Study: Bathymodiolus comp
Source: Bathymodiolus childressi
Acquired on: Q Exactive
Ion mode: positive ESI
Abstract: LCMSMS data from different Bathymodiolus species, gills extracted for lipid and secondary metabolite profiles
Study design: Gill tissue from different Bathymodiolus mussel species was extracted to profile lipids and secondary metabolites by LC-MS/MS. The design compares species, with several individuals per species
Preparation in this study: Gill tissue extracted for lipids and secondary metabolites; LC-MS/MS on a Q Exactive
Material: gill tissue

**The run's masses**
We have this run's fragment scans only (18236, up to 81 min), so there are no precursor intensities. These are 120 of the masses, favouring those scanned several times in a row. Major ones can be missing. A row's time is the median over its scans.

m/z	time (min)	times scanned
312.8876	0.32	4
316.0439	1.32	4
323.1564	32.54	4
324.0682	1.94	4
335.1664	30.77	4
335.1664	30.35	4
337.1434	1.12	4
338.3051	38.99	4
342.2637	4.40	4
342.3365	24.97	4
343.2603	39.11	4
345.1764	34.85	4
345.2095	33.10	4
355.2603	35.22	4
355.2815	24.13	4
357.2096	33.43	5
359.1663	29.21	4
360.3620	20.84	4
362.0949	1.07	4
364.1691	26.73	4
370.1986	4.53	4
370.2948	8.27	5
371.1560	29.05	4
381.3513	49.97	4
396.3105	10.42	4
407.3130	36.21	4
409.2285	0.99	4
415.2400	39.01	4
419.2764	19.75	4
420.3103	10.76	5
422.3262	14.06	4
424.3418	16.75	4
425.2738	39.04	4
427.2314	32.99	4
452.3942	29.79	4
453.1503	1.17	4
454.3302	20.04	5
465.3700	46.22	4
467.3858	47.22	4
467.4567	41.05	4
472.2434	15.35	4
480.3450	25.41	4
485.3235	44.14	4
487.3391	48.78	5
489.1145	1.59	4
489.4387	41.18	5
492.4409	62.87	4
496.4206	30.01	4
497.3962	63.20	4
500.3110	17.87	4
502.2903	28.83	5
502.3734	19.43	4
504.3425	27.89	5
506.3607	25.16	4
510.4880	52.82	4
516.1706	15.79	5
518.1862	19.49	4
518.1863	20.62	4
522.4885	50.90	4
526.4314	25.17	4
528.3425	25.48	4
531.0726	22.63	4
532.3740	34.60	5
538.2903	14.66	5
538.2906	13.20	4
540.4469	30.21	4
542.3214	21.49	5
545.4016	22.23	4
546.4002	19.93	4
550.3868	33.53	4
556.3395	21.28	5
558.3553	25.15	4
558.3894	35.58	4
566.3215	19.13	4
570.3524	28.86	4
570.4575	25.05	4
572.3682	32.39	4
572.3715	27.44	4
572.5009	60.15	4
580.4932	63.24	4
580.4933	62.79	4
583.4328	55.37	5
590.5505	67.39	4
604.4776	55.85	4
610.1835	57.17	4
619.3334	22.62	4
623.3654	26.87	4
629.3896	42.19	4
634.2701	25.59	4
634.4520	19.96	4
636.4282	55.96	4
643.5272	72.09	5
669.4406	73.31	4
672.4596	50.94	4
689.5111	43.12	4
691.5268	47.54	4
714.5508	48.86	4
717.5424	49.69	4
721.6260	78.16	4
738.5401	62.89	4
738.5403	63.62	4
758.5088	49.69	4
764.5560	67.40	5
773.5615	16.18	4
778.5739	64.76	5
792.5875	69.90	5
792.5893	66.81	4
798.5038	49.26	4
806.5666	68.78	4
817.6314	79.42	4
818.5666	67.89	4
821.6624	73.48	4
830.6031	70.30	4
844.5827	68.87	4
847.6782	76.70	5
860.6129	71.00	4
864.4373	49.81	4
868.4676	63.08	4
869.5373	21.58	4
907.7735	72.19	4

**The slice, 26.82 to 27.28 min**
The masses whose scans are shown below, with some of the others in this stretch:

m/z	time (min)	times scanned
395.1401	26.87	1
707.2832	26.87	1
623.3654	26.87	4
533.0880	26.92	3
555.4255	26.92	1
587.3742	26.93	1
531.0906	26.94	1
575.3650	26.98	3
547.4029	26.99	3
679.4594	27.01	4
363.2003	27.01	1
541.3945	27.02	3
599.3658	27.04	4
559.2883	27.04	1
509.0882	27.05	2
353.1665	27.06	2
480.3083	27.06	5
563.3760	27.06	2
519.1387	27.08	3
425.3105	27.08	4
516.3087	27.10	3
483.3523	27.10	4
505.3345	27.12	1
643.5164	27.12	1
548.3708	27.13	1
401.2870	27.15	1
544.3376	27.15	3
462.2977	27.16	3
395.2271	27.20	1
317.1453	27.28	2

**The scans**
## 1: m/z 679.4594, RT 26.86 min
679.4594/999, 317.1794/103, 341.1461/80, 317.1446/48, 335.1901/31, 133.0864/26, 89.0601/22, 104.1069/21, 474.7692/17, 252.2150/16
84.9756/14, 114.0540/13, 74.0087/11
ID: Tentative composition C33H68NaO12+. This ion alone may not settle the call.

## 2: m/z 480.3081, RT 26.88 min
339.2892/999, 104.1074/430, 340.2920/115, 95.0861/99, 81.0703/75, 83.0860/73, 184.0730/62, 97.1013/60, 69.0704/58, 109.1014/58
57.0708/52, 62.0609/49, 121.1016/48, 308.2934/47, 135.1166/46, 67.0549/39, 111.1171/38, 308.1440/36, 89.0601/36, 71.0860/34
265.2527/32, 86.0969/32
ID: The ion is C23H47NO7P+. (p = 1.00).
Peak assignments: 339.2892 C21H39O3+ | 184.0730 C5H15NO4P+ | 135.1166 C10H15+ | 121.1016 C9H13+ | 109.1014 C8H13+ | 104.1074 C5H14NO+ | 97.1013 C7H13+ | 95.0861 C7H11+ | 83.0860 C6H11+ | 81.0703 C6H9+ | 69.0704 C5H9+ | 62.0609 C2H8NO+ | 57.0708 C4H9+

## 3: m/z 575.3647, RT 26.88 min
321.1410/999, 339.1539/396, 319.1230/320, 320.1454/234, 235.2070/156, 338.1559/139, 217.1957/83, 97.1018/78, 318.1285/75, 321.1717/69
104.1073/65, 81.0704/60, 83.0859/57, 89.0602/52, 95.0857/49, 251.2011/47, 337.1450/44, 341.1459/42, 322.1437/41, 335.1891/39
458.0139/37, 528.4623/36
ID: Small ions: 104.1073 C5H14NO+, 97.1018 C7H13+, 89.0602 C4H9O2+, 83.0859 C6H11+, 81.0704 C6H9+.

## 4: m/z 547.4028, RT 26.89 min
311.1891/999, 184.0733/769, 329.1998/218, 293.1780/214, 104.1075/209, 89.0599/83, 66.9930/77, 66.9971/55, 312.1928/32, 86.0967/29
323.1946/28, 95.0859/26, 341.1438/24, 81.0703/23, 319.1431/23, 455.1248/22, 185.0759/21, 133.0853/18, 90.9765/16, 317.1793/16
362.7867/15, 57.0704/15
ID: Small ions: 104.1075 C5H14NO+, 89.0599 C4H9O2+.

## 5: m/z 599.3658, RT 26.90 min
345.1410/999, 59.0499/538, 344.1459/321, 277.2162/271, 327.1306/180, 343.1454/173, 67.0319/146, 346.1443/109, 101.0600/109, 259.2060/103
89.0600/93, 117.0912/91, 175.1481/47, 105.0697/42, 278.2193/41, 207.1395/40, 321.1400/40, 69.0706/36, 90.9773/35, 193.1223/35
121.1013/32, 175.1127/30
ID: Small ions: 117.0912 C6H13O2+, 101.0600 C5H9O2+, 89.0600 C4H9O2+.

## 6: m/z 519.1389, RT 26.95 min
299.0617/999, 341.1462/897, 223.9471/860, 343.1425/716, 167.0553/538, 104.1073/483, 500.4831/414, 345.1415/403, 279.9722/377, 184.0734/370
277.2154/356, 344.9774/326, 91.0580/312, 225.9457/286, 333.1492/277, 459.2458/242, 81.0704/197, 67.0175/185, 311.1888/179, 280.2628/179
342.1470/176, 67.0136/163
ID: Likely siloxane background ion. A better scan would help confirm this. (p = 0.93)

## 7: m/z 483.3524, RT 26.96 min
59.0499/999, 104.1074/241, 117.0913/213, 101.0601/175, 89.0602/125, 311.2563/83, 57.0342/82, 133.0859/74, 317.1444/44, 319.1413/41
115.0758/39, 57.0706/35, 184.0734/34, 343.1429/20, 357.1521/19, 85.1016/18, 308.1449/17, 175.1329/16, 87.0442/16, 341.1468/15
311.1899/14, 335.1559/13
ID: Likely formula C24H50O9 ([M+H]+, ion C24H51O9+). (p = 0.85). Class: Organooxygen compounds.
Peak assignments: 133.0859 C6H13O3+ | 117.0913 C6H13O2+ | 101.0601 C5H9O2+ | 89.0602 C4H9O2+ | 59.0499 C3H7O+ | 57.0342 C3H5O+

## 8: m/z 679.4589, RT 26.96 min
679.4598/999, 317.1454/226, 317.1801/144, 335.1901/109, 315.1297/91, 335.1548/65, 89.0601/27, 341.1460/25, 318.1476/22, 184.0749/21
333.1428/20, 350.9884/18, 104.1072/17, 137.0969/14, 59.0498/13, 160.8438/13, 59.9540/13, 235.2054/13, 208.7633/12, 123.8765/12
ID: Tentatively PPG (11), CC(O)COC(C)COC(C)COC(C)COC(C)COC(C)COC(C)COC(C)COC(C)COC(C)COC(C)CO (C33H68O12, [M+Na]+). This ion alone may not settle the call. (p = 0.56).
Peak assignments: 679.4598 C33H68NaO12+ (precursor) | 341.1460 C13H25O10+ | 317.1454 C11H25O10+ | 315.1297 C11H23O10+ | 235.2054 C16H27O+ | 137.0969 C9H13O+ | 89.0601 C4H9O2+ | 59.0498 C3H7O+

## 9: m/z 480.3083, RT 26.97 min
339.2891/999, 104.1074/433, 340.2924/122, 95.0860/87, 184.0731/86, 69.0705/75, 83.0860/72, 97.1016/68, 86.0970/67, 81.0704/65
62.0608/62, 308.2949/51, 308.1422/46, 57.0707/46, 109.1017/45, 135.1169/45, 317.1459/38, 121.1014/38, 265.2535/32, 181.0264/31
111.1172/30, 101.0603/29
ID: The ion is C23H47NO7P+.

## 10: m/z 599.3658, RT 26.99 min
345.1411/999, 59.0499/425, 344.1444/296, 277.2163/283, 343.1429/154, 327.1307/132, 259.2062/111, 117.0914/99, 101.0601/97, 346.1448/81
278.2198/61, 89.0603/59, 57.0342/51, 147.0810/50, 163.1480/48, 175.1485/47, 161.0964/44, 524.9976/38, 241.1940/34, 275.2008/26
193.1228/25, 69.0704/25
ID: Small ions: 117.0914 C6H13O2+, 101.0601 C5H9O2+, 89.0603 C4H9O2+, 57.0342 C3H5O+.

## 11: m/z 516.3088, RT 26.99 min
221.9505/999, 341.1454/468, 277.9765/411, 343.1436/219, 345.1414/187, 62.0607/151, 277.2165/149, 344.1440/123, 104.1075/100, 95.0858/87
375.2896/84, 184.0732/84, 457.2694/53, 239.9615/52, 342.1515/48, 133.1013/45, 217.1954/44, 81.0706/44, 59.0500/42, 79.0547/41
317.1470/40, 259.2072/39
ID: Small ions: 104.1075 C5H14NO+, 95.0858 C7H11+, 62.0607 C2H8NO+.

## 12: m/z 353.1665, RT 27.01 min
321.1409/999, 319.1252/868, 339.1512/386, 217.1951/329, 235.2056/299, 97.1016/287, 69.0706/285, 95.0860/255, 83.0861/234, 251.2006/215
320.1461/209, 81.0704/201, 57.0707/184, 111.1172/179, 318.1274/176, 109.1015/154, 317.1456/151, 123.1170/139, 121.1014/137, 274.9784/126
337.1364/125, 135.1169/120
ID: Ranked ion formulas (unconfirmed): C23H26ClO+, score 0.26. Precursor loses CH4O to 321.1409, 2 H2O to 317.1456. Small ions: 135.1169 C10H15+, 123.1170 C9H15+, 121.1014 C9H13+, 111.1172 C8H15+, 109.1015 C8H13+, 97.1016 C7H13+, 95.0860 C7H11+, 83.0861 C6H11+, 81.0704 C6H9+, 69.0706 C5H9+.

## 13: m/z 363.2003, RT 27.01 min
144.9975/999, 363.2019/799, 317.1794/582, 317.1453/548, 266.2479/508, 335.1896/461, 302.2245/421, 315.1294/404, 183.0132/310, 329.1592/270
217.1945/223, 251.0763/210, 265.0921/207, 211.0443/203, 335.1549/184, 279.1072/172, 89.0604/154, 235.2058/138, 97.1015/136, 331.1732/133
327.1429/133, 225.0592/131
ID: Small ions: 97.1015 C7H13+, 89.0604 C4H9O2+.

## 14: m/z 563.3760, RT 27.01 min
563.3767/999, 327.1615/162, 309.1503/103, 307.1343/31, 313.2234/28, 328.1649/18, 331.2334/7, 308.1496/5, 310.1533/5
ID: The ion is C27H56NaO10+. This ion alone may not settle the call.

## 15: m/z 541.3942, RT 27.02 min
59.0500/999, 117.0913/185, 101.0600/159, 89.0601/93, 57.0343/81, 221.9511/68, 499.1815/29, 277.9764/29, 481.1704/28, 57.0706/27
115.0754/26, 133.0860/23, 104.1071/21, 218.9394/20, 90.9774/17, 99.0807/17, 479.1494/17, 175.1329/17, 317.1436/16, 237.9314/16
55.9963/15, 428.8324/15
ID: [M+H]+ of C27H56O10; probably PPG (9), CC(O)COC(C)COC(C)COC(C)COC(C)COC(C)COC(C)COC(C)COC(C)CO or a near isomer. (p = 0.77).
Chance of each structure for C27H56O10 [M+H]+: 0.50 PPG (9), CC(O)COC(C)COC(C)COC(C)COC(C)COC(C)COC(C)COC(C)COC(C)CO | 0.50 none of these
Peak assignments: 117.0913 C6H13O2+ | 101.0600 C5H9O2+ | 89.0601 C4H9O2+ | 59.0500 C3H7O+ | 57.0343 C3H5O+

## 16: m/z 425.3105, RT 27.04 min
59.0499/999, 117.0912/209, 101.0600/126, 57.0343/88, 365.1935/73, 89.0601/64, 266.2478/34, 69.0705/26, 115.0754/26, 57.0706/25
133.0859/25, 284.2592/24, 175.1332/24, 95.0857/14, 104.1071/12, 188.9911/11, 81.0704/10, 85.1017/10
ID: Likely PPG (7), CC(O)COC(C)COC(C)COC(C)COC(C)COC(C)COC(C)CO (C21H44O8, [M+H]+). (p = 0.72).
Chance of each structure for C21H44O8 [M+H]+: 0.72 PPG (7), CC(O)COC(C)COC(C)COC(C)COC(C)COC(C)COC(C)CO | 0.28 none of these
Peak assignments: 117.0912 C6H13O2+ | 101.0600 C5H9O2+ | 89.0601 C4H9O2+ | 59.0499 C3H7O+ | 57.0343 C3H5O+

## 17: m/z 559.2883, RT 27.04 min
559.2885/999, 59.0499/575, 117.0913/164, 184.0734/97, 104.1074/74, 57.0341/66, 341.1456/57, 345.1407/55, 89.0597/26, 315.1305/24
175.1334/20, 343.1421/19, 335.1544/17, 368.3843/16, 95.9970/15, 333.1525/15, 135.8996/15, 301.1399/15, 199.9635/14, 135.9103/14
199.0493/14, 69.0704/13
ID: Small ions: 117.0913 C6H13O2+, 104.1074 C5H14NO+, 57.0341 C3H5O+.

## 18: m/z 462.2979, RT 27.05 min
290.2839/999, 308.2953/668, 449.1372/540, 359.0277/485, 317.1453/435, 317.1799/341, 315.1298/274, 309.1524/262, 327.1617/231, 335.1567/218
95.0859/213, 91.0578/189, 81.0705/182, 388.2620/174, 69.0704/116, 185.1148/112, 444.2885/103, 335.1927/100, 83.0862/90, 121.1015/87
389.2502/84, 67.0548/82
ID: Tentative composition C23H45NO6P+.

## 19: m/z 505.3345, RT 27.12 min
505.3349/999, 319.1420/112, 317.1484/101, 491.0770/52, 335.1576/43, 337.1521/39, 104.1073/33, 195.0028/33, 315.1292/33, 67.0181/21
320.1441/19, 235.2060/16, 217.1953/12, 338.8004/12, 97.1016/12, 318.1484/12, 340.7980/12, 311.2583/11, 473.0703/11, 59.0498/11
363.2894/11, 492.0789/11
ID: The ion is C24H50NaO9+. This ion alone may not settle the call.

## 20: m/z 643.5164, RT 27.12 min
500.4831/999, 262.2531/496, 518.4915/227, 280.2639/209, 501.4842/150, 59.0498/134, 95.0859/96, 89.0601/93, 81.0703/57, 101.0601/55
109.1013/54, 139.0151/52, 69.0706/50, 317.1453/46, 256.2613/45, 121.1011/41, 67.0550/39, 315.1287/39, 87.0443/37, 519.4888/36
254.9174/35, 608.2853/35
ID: [M+H]+ of C36H71N2O5P; a weak lead is CCCCCCCCCC=CCCC=CC(O)C(COP(=O)(O)CCN)NC(=O)CCCCCCCCCCCCCCC or something close to it. (p = 0.52).
Chance of each structure for C36H71N2O5P [M+H]+: 0.37 CCCCCCCCCC=CCCC=CC(O)C(COP(=O)(O)CCN)NC(=O)CCCCCCCCCCCCCCC | 0.63 none of these
Peak assignments: 500.4831 C34H62NO+ | 280.2639 C18H34NO+ | 262.2531 C18H32N+ | 121.1011 C9H13+ | 109.1013 C8H13+ | 101.0601 C5H9O2+ | 95.0859 C7H11+ | 81.0703 C6H9+ | 69.0706 C5H9+ | 59.0498 C3H7O+

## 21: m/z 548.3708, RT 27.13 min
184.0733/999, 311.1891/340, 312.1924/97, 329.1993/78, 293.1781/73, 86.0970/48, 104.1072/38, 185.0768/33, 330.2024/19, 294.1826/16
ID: Lipid: LPC 20:2 (C28H54NO7P, [M+H]+).
Peak assignments: 184.0733 C5H15NO4P+ | 86.0970 C5H12N+

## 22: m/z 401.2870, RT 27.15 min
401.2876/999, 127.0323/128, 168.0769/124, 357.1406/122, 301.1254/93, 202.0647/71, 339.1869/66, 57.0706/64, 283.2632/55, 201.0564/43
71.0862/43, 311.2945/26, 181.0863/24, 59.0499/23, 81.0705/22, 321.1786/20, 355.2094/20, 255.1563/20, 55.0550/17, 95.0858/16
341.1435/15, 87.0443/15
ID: Small ions: 168.0769 C7H10N3O2+, 95.0858 C7H11+, 87.0443 C4H7O2+, 81.0705 C6H9+, 71.0862 C5H11+.

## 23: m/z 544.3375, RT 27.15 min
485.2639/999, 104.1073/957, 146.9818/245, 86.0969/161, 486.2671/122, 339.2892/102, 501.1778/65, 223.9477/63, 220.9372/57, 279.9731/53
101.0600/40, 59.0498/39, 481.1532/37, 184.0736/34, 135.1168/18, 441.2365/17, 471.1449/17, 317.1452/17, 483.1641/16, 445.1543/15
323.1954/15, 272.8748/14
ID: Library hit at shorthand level: LPC 18:1 | C26H52NO7P | [M+Na]+.
Peak assignments: 485.2639 C23H43NaO7P+ loss of C3H9N | 339.2892 C21H39O3+ | 146.9818 C2H5NaO4P+ | 135.1168 C10H15+ | 104.1073 C5H14NO+ | 86.0969 C5H12N+

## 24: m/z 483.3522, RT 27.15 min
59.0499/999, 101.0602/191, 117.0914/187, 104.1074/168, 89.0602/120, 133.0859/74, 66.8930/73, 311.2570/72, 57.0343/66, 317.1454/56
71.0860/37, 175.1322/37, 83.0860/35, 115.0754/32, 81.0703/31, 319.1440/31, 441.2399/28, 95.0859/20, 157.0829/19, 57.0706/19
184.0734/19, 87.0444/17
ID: Likely formula C24H50O9 ([M+H]+, ion C24H51O9+). (p = 0.84).
Peak assignments: 133.0859 C6H13O3+ | 117.0914 C6H13O2+ | 101.0602 C5H9O2+ | 89.0602 C4H9O2+ | 59.0499 C3H7O+ | 57.0343 C3H5O+

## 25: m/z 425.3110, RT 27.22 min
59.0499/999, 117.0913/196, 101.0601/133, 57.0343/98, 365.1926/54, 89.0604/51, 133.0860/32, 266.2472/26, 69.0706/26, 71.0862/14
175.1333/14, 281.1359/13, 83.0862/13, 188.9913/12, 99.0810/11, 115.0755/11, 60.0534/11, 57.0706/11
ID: C21H44O8, seen as [M+H]+. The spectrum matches PPG (7), CC(O)COC(C)COC(C)COC(C)COC(C)COC(C)COC(C)CO (MSI level 2).
Peak assignments: 175.1333 C9H19O3+ | 117.0913 C6H13O2+ | 115.0755 C6H11O2+ | 99.0810 C6H11O+ | 89.0604 C4H9O2+ | 59.0499 C3H7O+ | 57.0343 C3H5O+

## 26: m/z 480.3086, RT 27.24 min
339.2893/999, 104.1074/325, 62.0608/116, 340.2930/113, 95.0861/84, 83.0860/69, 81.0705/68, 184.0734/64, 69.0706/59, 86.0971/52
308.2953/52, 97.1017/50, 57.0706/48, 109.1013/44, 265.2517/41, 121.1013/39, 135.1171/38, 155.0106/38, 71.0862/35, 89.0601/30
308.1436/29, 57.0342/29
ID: The ion is C23H47NO7P+. (p = 1.00).
Peak assignments: 339.2893 C21H39O3+ | 308.2953 C20H38NO+ | 184.0734 C5H15NO4P+ | 109.1013 C8H13+ | 104.1074 C5H14NO+ | 97.1017 C7H13+ | 95.0861 C7H11+ | 86.0971 C5H12N+ | 83.0860 C6H11+ | 81.0705 C6H9+ | 69.0706 C5H9+ | 62.0608 C2H8NO+ | 57.0706 C4H9+

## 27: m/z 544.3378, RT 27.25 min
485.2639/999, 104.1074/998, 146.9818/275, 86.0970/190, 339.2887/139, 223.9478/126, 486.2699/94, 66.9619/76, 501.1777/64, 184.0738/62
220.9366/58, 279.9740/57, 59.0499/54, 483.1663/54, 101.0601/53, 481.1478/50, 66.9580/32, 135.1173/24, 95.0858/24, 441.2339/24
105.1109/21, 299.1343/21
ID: [M+Na]+ of C26H52NO7P. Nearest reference: LPC 18:1; the fit is partial.
Peak assignments: 485.2639 C23H43NaO7P+ loss of C3H9N | 339.2887 C19H40NaO3+ | 146.9818 C2H5NaO4P+ | 135.1173 C10H15+ | 104.1074 C5H14NO+ | 95.0858 C7H11+ | 86.0970 C5H12N+

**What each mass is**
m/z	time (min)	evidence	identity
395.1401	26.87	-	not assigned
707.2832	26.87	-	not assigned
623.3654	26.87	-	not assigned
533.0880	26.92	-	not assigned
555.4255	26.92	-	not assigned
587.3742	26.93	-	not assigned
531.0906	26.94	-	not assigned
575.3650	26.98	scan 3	not assigned
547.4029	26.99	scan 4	not assigned
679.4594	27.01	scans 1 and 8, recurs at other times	tentatively PPG (11), C33H68O12 [M+Na]+, usually a lab contaminant (perhaps background, or a peak's tail)
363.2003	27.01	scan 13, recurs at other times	not assigned (perhaps background, or a peak's tail)
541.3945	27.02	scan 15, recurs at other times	likely PPG (9) or an isomer, C27H56O10 [M+H]+, usually a lab contaminant (perhaps background, or a peak's tail)
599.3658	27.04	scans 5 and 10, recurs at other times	not assigned (perhaps background, or a peak's tail)
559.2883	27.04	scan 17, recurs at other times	not assigned (perhaps background, or a peak's tail)
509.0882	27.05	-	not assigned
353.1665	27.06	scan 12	not assigned
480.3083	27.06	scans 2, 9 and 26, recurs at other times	C23H47NO7P+ (perhaps background, or a peak's tail)
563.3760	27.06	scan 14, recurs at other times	probably C27H56NaO10+ (perhaps background, or a peak's tail)
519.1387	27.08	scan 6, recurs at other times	probably a siloxane background ion (perhaps background, or a peak's tail)
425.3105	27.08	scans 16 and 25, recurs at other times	likely PPG (7), C21H44O8 [M+H]+, usually a lab contaminant (perhaps background, or a peak's tail)
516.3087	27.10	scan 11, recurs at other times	not assigned (perhaps background, or a peak's tail)
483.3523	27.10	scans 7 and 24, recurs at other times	probably C24H50O9 [M+H]+ (perhaps background, or a peak's tail)
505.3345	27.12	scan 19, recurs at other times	probably C24H50NaO9+ (perhaps background, or a peak's tail)
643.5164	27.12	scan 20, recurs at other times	tentatively CCCCCCCCCC=CCCC=CC(O)C(COP(=O)(O)CCN)NC(=O)CCCCCCCCCCCCCCC or an isomer, C36H71N2O5P [M+H]+ (perhaps background, or a peak's tail)
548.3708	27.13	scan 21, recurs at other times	LPC 20:2, C28H54NO7P [M+H]+ (perhaps background, or a peak's tail)
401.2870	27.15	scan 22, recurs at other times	not assigned (perhaps background, or a peak's tail)
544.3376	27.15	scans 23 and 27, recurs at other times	putatively LPC 18:1, C26H52NO7P [M+Na]+ (perhaps background, or a peak's tail)
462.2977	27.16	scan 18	tentatively C23H45NO6P+
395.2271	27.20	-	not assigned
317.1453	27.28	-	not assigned